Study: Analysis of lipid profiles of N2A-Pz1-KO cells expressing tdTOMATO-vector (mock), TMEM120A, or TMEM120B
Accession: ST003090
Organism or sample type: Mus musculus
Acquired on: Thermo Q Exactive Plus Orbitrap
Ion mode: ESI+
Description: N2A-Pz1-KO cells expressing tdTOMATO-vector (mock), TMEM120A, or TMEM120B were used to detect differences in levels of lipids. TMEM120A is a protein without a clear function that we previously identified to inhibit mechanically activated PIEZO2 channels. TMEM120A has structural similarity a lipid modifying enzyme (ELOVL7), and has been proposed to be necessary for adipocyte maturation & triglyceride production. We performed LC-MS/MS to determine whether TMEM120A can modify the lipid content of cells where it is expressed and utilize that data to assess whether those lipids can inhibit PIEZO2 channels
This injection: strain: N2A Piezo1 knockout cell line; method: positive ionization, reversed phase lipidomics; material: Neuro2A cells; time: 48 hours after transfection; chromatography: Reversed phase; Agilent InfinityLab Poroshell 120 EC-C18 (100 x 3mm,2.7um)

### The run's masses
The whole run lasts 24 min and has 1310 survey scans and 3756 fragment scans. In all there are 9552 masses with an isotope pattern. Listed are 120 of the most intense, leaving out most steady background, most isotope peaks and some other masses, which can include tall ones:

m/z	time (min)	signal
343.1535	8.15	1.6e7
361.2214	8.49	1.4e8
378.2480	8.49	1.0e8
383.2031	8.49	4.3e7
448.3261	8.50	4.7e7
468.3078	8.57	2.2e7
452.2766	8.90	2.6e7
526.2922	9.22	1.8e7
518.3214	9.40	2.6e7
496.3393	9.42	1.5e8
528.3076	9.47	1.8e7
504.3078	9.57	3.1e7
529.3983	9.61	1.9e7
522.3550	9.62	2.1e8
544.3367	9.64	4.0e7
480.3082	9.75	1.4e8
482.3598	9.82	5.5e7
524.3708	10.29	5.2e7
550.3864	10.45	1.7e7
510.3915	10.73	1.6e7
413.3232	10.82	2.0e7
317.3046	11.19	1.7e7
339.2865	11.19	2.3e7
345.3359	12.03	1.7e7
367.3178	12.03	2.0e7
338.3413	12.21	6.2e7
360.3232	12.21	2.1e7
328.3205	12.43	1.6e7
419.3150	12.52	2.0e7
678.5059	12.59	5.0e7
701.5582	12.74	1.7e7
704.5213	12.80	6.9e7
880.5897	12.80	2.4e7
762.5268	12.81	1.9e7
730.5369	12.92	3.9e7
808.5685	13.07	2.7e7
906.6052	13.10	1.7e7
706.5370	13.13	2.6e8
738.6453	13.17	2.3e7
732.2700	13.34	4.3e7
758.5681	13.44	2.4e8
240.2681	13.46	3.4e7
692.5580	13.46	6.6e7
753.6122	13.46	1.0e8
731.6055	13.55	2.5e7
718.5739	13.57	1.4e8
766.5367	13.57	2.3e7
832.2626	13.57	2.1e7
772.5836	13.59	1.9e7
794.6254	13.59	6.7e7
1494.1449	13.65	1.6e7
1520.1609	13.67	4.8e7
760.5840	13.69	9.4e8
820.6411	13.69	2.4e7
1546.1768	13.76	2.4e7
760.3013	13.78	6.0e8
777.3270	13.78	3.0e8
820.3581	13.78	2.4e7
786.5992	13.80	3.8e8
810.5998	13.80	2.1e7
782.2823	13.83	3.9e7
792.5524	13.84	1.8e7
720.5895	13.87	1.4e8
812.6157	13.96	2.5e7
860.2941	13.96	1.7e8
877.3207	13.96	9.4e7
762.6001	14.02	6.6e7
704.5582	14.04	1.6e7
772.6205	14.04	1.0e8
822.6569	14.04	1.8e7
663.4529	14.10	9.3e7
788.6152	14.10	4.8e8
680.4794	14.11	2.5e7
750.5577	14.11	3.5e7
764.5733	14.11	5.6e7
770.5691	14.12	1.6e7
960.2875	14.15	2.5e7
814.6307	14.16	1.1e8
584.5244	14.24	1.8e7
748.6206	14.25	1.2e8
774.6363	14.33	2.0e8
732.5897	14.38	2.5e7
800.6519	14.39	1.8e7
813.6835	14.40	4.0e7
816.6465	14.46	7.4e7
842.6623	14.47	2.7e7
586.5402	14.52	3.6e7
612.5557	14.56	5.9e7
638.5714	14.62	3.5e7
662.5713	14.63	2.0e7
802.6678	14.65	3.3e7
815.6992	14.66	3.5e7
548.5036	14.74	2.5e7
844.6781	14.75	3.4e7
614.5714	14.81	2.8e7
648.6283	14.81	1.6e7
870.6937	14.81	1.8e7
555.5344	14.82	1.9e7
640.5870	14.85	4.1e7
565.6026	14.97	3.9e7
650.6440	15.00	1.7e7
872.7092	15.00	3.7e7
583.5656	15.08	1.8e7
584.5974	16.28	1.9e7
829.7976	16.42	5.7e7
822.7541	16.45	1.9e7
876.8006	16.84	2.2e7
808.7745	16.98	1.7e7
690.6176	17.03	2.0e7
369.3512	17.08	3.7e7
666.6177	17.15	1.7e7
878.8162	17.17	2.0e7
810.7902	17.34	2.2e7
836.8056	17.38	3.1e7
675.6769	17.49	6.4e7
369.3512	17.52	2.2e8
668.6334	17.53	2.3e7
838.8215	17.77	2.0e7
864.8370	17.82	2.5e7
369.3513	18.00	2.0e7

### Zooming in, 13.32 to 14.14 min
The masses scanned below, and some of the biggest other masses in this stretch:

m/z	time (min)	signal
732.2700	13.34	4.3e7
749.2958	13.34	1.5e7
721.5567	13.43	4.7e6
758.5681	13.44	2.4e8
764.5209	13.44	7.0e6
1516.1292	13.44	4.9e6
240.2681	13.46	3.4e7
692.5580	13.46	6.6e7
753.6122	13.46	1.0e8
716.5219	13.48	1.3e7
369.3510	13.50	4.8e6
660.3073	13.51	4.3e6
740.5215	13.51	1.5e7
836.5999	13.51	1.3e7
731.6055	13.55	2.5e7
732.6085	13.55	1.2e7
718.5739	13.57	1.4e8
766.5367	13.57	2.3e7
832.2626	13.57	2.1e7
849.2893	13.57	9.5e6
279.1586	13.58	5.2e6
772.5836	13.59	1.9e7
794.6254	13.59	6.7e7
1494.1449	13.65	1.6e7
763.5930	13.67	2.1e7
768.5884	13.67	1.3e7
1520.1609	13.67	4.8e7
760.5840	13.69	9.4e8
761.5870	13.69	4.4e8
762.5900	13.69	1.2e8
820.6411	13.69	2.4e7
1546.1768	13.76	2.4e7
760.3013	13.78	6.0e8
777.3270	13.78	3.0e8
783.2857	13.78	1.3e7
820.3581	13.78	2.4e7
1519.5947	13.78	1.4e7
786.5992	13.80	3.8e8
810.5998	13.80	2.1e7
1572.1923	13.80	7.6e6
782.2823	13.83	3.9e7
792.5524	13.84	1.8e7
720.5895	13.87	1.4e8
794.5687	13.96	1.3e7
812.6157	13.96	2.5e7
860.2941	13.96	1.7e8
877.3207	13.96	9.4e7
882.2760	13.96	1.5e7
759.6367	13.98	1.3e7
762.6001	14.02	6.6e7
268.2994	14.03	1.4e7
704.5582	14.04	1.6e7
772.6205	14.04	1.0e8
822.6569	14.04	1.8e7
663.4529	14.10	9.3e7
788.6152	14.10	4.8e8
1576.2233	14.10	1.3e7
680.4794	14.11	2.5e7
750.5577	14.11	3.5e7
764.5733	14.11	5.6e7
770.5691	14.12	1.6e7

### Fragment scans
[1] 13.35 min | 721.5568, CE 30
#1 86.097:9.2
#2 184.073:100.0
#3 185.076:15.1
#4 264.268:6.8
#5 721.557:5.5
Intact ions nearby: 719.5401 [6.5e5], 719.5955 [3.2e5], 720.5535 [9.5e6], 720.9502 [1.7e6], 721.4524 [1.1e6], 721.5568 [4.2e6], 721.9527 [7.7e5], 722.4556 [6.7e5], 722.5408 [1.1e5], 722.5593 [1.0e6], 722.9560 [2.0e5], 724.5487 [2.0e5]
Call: Likely the lipid PC 31:0 (C39H78NO8P, [M+H]+). The selected precursor is its M+1 isotope peak.

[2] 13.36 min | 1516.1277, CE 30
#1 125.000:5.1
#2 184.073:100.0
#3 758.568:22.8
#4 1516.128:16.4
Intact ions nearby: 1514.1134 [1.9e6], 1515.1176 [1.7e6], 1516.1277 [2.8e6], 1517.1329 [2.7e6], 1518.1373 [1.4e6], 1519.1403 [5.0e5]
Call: Likely the lipid PC 34:2 (C42H80NO8P, [2M+H]+). This ion alone may not settle the call.
Fragment ions: m/z 125.000 C2H6O4P+; m/z 184.073 C5H15NO4P+; m/z 1516.128 C84H161N2O16P2+ (precursor)

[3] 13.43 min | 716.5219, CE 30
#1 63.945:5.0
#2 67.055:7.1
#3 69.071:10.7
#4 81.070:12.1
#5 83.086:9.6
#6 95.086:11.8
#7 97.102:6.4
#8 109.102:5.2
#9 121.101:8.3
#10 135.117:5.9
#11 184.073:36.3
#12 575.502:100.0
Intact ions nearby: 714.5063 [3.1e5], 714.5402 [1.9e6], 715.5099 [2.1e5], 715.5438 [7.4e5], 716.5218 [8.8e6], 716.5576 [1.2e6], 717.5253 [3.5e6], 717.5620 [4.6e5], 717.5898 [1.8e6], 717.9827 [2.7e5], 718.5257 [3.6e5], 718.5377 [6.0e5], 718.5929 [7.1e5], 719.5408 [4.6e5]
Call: Composition C39H75NO8P+; not identified further.

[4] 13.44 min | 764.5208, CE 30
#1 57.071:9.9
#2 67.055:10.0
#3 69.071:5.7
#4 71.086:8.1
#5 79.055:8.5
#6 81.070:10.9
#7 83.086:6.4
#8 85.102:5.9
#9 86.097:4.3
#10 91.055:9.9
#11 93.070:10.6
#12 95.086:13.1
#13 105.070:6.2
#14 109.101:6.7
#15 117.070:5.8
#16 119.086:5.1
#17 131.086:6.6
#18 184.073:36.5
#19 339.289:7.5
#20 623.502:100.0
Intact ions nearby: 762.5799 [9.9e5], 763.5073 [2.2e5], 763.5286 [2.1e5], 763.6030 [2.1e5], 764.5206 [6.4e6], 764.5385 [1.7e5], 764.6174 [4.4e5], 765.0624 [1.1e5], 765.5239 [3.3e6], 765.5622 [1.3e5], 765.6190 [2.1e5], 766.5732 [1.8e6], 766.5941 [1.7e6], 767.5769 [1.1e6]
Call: Composition C43H75NO8P+; not identified further.

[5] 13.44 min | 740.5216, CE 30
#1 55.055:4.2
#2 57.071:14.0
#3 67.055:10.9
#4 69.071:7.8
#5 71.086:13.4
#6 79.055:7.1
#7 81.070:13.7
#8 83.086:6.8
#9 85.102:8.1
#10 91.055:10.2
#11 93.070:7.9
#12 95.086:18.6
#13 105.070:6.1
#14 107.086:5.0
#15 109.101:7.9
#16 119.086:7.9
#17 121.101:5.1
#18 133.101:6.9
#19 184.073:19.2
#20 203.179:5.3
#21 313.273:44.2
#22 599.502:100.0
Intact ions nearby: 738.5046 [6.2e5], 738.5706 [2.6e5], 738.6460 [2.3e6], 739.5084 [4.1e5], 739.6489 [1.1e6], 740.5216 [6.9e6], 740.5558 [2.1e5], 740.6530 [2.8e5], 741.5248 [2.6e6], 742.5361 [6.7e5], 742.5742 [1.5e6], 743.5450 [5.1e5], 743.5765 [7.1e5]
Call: Composition C41H75NO8P+; not identified further.

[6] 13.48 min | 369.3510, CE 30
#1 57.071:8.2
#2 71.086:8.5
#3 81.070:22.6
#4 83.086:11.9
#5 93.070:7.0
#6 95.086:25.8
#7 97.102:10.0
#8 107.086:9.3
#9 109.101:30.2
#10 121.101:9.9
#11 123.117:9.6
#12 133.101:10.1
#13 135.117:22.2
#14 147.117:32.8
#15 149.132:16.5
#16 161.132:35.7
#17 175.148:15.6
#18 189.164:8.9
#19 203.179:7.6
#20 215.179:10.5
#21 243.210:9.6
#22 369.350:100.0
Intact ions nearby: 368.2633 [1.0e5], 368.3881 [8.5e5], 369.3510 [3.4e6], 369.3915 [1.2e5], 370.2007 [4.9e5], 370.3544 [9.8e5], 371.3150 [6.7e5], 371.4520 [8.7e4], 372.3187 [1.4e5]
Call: Low-mass fragments fit 123.117 C9H15+, 121.101 C9H13+, 109.101 C8H13+, 107.086 C8H11+, 97.102 C7H13+, 95.086 C7H11+, 93.070 C7H9+, 83.086 C6H11+, 81.070 C6H9+.

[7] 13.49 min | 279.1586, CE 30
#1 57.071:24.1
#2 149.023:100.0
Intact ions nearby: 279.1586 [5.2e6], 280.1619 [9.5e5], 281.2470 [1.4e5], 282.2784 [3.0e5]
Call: Likely formula C16H22O4 ([M+H]+, ion C16H23O4+). Likely class: Benzene and substituted derivatives.
Fragment ions: m/z 57.071 C4H9+; m/z 149.023 C8H5O3+

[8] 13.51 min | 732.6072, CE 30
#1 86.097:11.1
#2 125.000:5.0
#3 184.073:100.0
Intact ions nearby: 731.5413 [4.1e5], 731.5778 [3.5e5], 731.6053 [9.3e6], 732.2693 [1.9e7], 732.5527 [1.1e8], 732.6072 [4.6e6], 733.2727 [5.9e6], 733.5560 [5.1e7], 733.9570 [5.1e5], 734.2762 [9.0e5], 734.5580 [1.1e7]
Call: Composition C41H84N2O6P+; not identified further. The selected precursor is its M+1 isotope peak. The spectrum may be mixed.

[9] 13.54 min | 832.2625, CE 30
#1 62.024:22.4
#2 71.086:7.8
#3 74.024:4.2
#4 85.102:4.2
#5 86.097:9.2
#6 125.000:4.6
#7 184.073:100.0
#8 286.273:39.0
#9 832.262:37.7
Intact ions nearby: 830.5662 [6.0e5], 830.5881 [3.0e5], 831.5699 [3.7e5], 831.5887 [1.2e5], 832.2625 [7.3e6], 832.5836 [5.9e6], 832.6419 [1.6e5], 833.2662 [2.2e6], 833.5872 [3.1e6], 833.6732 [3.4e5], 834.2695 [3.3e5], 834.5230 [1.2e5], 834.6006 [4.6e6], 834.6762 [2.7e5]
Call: Low-mass fragments fit 86.097 C5H12N+, 71.086 C5H11+.

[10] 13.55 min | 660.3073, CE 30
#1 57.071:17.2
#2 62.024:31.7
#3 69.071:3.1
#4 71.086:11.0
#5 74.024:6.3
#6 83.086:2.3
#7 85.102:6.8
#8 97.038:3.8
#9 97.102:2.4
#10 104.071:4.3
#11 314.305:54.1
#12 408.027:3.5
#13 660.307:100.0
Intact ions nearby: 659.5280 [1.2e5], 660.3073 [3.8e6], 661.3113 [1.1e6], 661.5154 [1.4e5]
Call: Low-mass fragments fit 104.071 C4H10NO2+, 85.102 C6H13+, 74.024 C2H4NO2+.

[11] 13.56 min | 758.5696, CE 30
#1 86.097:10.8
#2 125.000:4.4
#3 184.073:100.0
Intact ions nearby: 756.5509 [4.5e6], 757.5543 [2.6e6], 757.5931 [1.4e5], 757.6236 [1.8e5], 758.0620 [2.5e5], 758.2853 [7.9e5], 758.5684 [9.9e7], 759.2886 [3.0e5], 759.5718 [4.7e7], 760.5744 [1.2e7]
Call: Comes out with scan 2, and together they fit one molecule, C42H80NO8P, as [2M+H]+ there and [M+H]+ here. [M+H]+ of PC 34:2, C42H80NO8P.
Fragment ions: m/z 86.097 C5H12N+; m/z 125.000 C2H6O4P+; m/z 184.073 C5H15NO4P+

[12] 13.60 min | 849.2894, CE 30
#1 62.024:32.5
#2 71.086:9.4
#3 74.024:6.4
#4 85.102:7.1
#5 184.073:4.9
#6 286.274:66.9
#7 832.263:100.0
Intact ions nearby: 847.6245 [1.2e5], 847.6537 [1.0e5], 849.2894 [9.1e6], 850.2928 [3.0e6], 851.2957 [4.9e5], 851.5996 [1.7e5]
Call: Low-mass fragments fit 85.102 C6H13+, 74.024 C2H4NO2+, 71.086 C5H11+.

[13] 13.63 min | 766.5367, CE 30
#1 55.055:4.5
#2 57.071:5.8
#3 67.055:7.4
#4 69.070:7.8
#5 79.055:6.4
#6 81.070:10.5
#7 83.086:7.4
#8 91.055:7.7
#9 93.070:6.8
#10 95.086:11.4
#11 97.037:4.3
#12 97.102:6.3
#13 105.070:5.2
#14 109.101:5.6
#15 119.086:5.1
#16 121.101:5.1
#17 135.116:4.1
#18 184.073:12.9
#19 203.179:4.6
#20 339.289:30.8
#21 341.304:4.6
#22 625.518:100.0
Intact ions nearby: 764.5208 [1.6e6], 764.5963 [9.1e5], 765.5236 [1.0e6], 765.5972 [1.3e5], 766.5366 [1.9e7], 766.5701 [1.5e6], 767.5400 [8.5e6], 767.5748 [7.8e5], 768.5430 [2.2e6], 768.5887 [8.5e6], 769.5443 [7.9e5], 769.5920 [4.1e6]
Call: Composition C43H77NO8P+; not identified further.

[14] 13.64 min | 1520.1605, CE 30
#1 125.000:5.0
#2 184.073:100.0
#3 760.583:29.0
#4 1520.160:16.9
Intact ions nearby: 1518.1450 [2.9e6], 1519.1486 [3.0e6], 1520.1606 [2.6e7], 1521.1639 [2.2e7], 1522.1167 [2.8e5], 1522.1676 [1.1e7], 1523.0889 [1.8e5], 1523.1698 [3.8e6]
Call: Likely the lipid PC 34:1 (C42H82NO8P, [2M+H]+). This ion alone may not settle the call.
Fragment ions: m/z 125.000 C2H6O4P+; m/z 184.073 C5H15NO4P+; m/z 1520.160 C84H165N2O16P2+ (precursor)

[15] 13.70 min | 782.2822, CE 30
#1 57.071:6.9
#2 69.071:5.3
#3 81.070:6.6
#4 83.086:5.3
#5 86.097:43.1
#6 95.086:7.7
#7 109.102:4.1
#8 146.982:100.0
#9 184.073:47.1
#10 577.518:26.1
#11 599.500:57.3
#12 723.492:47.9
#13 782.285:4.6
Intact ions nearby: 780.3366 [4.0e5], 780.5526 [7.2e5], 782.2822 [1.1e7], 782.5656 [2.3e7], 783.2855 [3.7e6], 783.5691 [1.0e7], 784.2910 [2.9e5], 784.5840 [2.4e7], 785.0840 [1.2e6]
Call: Low-mass fragments fit 95.086 C7H11+, 86.097 C5H12N+, 83.086 C6H11+, 81.070 C6H9+. The spectrum may be mixed.

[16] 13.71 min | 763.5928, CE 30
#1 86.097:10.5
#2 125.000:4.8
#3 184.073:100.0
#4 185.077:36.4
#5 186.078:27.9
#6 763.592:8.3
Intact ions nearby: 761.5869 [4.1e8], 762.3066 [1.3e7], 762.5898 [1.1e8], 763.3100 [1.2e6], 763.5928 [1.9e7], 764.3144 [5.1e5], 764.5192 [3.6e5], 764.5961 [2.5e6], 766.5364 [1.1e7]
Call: Tentative composition C41H84N2O8P+.
Fragment ions: m/z 86.097 C5H12N+; m/z 125.000 C2H6O4P+; m/z 184.073 C5H15NO4P+; m/z 763.592 C41H84N2O8P+ (precursor)

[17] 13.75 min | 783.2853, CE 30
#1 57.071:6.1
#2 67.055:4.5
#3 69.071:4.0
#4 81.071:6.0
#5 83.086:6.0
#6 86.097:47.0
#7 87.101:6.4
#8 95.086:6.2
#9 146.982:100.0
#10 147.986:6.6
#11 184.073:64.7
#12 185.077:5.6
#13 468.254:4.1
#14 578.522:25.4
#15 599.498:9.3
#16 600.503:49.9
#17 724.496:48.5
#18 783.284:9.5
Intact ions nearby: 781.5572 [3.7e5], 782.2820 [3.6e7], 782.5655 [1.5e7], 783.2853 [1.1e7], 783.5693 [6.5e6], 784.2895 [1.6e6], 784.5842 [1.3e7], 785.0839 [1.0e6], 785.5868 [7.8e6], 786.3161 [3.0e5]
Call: Low-mass fragments fit 95.086 C7H11+, 86.097 C5H12N+.

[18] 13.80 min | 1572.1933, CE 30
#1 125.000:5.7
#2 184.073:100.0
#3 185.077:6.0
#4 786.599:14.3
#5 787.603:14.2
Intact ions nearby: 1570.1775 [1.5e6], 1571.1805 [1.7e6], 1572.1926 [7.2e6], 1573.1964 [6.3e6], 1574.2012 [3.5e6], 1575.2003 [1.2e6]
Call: [2M+H]+ of PC 36:2, C44H84NO8P. This ion alone may not settle the call.
Fragment ions: m/z 125.000 C2H6O4P+; m/z 184.073 C5H15NO4P+

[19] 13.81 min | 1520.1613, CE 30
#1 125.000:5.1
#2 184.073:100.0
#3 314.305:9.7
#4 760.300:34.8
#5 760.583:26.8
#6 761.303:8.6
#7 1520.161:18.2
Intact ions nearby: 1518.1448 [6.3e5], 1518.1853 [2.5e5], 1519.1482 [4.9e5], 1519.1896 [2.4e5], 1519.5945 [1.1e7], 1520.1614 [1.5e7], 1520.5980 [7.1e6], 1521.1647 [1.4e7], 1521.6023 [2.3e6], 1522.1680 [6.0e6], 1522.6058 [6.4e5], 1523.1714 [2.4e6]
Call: [2M+H]+ of PC 34:1, C42H82NO8P. This ion alone may not settle the call.
Fragment ions: m/z 125.000 C2H6O4P+; m/z 184.073 C5H15NO4P+; m/z 1520.161 C84H165N2O16P2+ (precursor)

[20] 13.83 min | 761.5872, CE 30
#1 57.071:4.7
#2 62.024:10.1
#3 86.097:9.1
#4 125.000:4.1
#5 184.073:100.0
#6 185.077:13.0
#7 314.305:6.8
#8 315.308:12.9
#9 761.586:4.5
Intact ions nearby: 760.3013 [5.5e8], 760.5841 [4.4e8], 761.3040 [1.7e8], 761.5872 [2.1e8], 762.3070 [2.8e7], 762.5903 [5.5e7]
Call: [M+H]+ of PC 34:1, C42H82NO8P. The selected precursor is its M+1 isotope peak.

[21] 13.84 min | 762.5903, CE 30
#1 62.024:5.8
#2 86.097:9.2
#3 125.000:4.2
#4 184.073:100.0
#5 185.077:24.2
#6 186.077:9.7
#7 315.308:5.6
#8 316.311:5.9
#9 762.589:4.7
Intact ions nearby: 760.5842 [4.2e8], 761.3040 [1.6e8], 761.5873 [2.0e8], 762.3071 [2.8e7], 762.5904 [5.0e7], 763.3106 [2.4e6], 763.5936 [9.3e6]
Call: [M+H]+ of PC 34:1, C42H82NO8P. The selected precursor is its M+2 isotope peak.

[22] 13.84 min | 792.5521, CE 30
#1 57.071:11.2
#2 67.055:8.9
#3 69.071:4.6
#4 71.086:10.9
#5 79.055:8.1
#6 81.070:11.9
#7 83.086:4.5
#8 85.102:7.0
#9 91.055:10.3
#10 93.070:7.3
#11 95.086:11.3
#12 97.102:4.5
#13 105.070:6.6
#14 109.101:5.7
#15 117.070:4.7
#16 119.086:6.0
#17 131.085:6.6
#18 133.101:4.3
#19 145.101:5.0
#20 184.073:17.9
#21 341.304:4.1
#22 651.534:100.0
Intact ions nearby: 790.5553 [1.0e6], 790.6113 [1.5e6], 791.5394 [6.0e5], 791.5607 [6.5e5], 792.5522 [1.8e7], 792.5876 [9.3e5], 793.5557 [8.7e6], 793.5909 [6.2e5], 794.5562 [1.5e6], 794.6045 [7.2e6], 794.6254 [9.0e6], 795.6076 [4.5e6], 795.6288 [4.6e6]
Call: Composition C45H79NO8P+; not identified further.

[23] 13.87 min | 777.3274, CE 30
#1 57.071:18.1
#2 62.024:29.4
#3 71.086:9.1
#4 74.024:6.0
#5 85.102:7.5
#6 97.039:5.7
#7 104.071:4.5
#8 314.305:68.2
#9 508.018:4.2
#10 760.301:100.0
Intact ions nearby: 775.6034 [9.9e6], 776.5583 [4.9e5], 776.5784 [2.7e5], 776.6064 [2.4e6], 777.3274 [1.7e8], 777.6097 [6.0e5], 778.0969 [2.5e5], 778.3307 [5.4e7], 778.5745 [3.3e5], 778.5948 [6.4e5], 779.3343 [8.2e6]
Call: Low-mass fragments fit 85.102 C6H13+, 74.024 C2H4NO2+.

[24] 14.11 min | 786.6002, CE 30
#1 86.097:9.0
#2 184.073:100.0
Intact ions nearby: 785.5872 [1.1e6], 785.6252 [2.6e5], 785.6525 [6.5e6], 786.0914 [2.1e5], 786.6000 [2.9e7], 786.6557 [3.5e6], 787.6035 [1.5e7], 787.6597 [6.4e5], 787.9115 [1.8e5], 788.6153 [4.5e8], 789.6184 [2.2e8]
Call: This mass peaks at the same time as that of scan 18, and together they fit one molecule, C44H84NO8P, as [2M+H]+ there and [M+H]+ here. Lipid: PC 36:2 (C44H84NO8P, [M+H]+).
Fragment ions: m/z 86.097 C5H12N+; m/z 184.073 C5H15NO4P+

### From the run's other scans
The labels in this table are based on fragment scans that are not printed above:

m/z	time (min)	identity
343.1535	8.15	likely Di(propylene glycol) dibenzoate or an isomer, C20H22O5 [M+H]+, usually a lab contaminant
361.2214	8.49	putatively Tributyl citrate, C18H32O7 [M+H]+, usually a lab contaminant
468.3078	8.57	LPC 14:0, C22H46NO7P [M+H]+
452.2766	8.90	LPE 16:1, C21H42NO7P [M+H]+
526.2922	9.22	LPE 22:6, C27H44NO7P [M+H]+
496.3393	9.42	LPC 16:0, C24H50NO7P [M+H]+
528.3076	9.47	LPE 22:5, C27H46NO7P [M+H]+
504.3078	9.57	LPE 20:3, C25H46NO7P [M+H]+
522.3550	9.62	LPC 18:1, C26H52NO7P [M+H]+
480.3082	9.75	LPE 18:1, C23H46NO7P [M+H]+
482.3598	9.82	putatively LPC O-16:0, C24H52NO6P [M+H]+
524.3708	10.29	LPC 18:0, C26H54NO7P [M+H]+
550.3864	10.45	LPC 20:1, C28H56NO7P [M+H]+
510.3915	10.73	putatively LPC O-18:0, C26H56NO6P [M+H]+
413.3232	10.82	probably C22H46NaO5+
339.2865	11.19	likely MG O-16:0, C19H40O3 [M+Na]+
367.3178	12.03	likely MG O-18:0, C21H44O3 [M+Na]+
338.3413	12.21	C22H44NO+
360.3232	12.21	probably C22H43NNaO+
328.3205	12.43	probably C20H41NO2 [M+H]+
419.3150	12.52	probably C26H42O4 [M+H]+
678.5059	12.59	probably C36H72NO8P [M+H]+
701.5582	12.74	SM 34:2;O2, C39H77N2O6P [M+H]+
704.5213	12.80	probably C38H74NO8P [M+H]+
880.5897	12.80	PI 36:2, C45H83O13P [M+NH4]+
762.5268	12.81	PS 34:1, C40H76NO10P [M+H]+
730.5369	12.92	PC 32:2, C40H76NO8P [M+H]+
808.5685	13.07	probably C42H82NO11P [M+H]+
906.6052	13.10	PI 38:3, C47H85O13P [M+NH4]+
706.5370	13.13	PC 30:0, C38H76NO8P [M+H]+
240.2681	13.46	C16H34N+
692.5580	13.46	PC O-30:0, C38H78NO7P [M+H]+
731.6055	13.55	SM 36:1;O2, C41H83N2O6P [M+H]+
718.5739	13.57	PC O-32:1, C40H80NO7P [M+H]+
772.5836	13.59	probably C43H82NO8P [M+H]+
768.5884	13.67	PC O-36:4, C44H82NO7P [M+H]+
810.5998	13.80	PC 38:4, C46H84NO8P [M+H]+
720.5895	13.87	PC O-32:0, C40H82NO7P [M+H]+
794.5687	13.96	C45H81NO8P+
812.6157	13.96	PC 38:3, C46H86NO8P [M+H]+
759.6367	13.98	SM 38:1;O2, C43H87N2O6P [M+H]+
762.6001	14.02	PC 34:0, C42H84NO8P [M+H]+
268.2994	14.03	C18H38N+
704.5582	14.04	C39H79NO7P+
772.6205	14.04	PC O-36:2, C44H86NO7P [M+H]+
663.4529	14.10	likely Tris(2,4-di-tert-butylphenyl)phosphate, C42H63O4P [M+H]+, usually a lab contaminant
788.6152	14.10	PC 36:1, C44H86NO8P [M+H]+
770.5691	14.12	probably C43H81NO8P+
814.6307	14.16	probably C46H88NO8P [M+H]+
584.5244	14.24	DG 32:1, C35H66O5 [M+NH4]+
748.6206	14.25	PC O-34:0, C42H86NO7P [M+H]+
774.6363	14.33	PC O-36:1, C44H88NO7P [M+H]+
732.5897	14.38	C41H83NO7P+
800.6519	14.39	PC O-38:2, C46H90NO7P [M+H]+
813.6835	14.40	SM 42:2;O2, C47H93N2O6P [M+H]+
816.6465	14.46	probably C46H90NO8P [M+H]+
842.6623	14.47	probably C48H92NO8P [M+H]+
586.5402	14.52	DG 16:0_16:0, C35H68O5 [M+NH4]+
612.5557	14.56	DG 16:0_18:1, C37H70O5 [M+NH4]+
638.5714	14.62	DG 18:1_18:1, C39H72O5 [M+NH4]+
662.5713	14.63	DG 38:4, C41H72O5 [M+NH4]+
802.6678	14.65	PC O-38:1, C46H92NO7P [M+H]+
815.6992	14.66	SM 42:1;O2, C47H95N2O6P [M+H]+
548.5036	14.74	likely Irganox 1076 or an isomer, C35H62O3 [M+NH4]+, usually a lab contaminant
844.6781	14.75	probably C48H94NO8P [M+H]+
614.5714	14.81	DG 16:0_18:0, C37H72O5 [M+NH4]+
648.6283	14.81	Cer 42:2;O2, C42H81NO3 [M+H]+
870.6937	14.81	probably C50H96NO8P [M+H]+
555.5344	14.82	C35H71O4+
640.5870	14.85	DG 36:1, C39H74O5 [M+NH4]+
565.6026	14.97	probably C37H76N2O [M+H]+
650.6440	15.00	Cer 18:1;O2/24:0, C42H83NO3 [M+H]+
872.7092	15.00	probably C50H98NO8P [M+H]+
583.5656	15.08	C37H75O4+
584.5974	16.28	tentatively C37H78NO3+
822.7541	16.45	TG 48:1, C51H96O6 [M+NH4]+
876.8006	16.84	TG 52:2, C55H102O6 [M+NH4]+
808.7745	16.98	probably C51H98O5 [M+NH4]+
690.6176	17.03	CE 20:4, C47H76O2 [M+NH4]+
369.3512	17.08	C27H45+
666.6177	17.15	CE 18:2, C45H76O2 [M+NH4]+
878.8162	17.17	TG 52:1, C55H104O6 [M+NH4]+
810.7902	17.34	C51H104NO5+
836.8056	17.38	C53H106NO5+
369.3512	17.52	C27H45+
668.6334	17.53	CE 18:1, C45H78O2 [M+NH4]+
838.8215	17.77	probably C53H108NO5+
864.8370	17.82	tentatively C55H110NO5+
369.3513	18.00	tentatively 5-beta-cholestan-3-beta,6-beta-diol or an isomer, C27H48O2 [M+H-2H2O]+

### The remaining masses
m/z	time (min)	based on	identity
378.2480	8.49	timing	probably [M+NH4]+ of the molecule that gives 361.2214 (putatively Tributyl citrate), usually a lab contaminant
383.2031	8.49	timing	probably [M+Na]+ of the molecule that gives 361.2214 (putatively Tributyl citrate), usually a lab contaminant
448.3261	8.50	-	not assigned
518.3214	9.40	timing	probably [M+Na]+ of the molecule that gives 496.3393 (LPC 16:0)
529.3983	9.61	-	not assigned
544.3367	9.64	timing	probably [M+Na]+ of the molecule that gives 522.3550 (LPC 18:1)
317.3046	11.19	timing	probably [M+H]+ of the molecule that gives 339.2865 (likely MG O-16:0)
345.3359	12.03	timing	probably [M+H]+ of the molecule that gives 367.3178 (likely MG O-18:0)
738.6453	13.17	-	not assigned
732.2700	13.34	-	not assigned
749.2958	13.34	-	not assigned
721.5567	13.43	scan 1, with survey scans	probably an isotope peak of 720.5534
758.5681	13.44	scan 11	PC 34:2, C42H80NO8P [M+H]+
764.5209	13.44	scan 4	probably C43H75NO8P+
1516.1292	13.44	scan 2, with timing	probably [2M+H]+ of the molecule that gives 758.5681 (PC 34:2)
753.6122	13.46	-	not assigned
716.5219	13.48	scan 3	probably C39H75NO8P+
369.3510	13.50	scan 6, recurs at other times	not assigned (perhaps background, or a peak's tail)
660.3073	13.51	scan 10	not assigned
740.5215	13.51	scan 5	probably C41H75NO8P+
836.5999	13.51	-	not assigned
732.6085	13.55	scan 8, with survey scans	probably an isotope peak of 731.6055
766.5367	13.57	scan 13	probably C43H77NO8P+
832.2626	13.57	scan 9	not assigned
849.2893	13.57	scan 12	not assigned
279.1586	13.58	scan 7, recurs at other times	probably C16H22O4 [M+H]+ (perhaps background, or a peak's tail)
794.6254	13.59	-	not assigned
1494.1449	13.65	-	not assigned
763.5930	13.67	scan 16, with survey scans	probably an isotope peak of 760.5840, and not the ion that its scan alone suggests
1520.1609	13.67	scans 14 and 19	likely PC 34:1, C42H82NO8P [2M+H]+
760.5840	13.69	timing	probably [M+H]+ of the molecule that gives 1520.1609 (likely PC 34:1)
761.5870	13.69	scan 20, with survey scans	probably an isotope peak of 760.5840
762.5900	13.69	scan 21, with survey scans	probably an isotope peak of 760.5840
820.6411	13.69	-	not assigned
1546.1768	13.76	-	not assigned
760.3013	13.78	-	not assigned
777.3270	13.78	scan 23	not assigned
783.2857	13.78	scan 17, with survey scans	probably an isotope peak of 782.2823
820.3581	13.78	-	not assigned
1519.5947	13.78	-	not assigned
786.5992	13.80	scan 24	PC 36:2, C44H84NO8P [M+H]+
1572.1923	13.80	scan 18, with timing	probably [2M+H]+ of the molecule that gives 786.5992 (PC 36:2)
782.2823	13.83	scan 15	not assigned
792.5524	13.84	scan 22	probably C45H79NO8P+
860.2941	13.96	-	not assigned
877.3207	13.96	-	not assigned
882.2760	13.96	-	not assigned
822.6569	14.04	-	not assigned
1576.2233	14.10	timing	probably [2M+H]+ of the molecule that gives 788.6152 (PC 36:1)
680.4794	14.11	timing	probably [M+NH4]+ of the molecule that gives 663.4529 (likely Tris(2,4-di-tert-butylphenyl)phosphate), usually a lab contaminant
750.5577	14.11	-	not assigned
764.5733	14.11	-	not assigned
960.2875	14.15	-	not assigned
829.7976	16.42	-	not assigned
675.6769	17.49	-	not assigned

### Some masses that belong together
- At 8.49 min, 3 masses probably come from one molecule, putatively Tributyl citrate (C18H32O7), usually a lab contaminant: 361.2214 [M+H]+, 383.2031 [M+Na]+ and 378.2480 [M+NH4]+.
- At 9.42 min, 2 masses probably come from one molecule, LPC 16:0 (C24H50NO7P): 496.3393 [M+H]+ and 518.3214 [M+Na]+.
- At 9.62 min, 2 masses probably come from one molecule, LPC 18:1 (C26H52NO7P): 522.3550 [M+H]+ and 544.3367 [M+Na]+.
- At 11.19 min, 2 masses probably come from one molecule, likely MG O-16:0 (C19H40O3): 339.2865 [M+Na]+ and 317.3046 [M+H]+.
- At 12.03 min, 2 masses probably come from one molecule, likely MG O-18:0 (C21H44O3): 367.3178 [M+Na]+ and 345.3359 [M+H]+.
- At 13.44 min, 2 masses probably come from one molecule, PC 34:2 (C42H80NO8P): 758.5681 [M+H]+ and 1516.1292 [2M+H]+.
- At 13.67 min, 2 masses probably come from one molecule, likely PC 34:1 (C42H82NO8P): 1520.1609 [2M+H]+ and 760.5840 [M+H]+.
- At 13.80 min, 2 masses probably come from one molecule, PC 36:2 (C44H84NO8P): 786.5992 [M+H]+ and 1572.1923 [2M+H]+.
- At 14.10 min, 2 masses probably come from one molecule, PC 36:1 (C44H86NO8P): 788.6152 [M+H]+ and 1576.2233 [2M+H]+.
- At 14.10 min, 2 masses probably come from one molecule, likely Tris(2,4-di-tert-butylphenyl)phosphate (C42H63O4P), usually a lab contaminant: 663.4529 [M+H]+ and 680.4794 [M+NH4]+.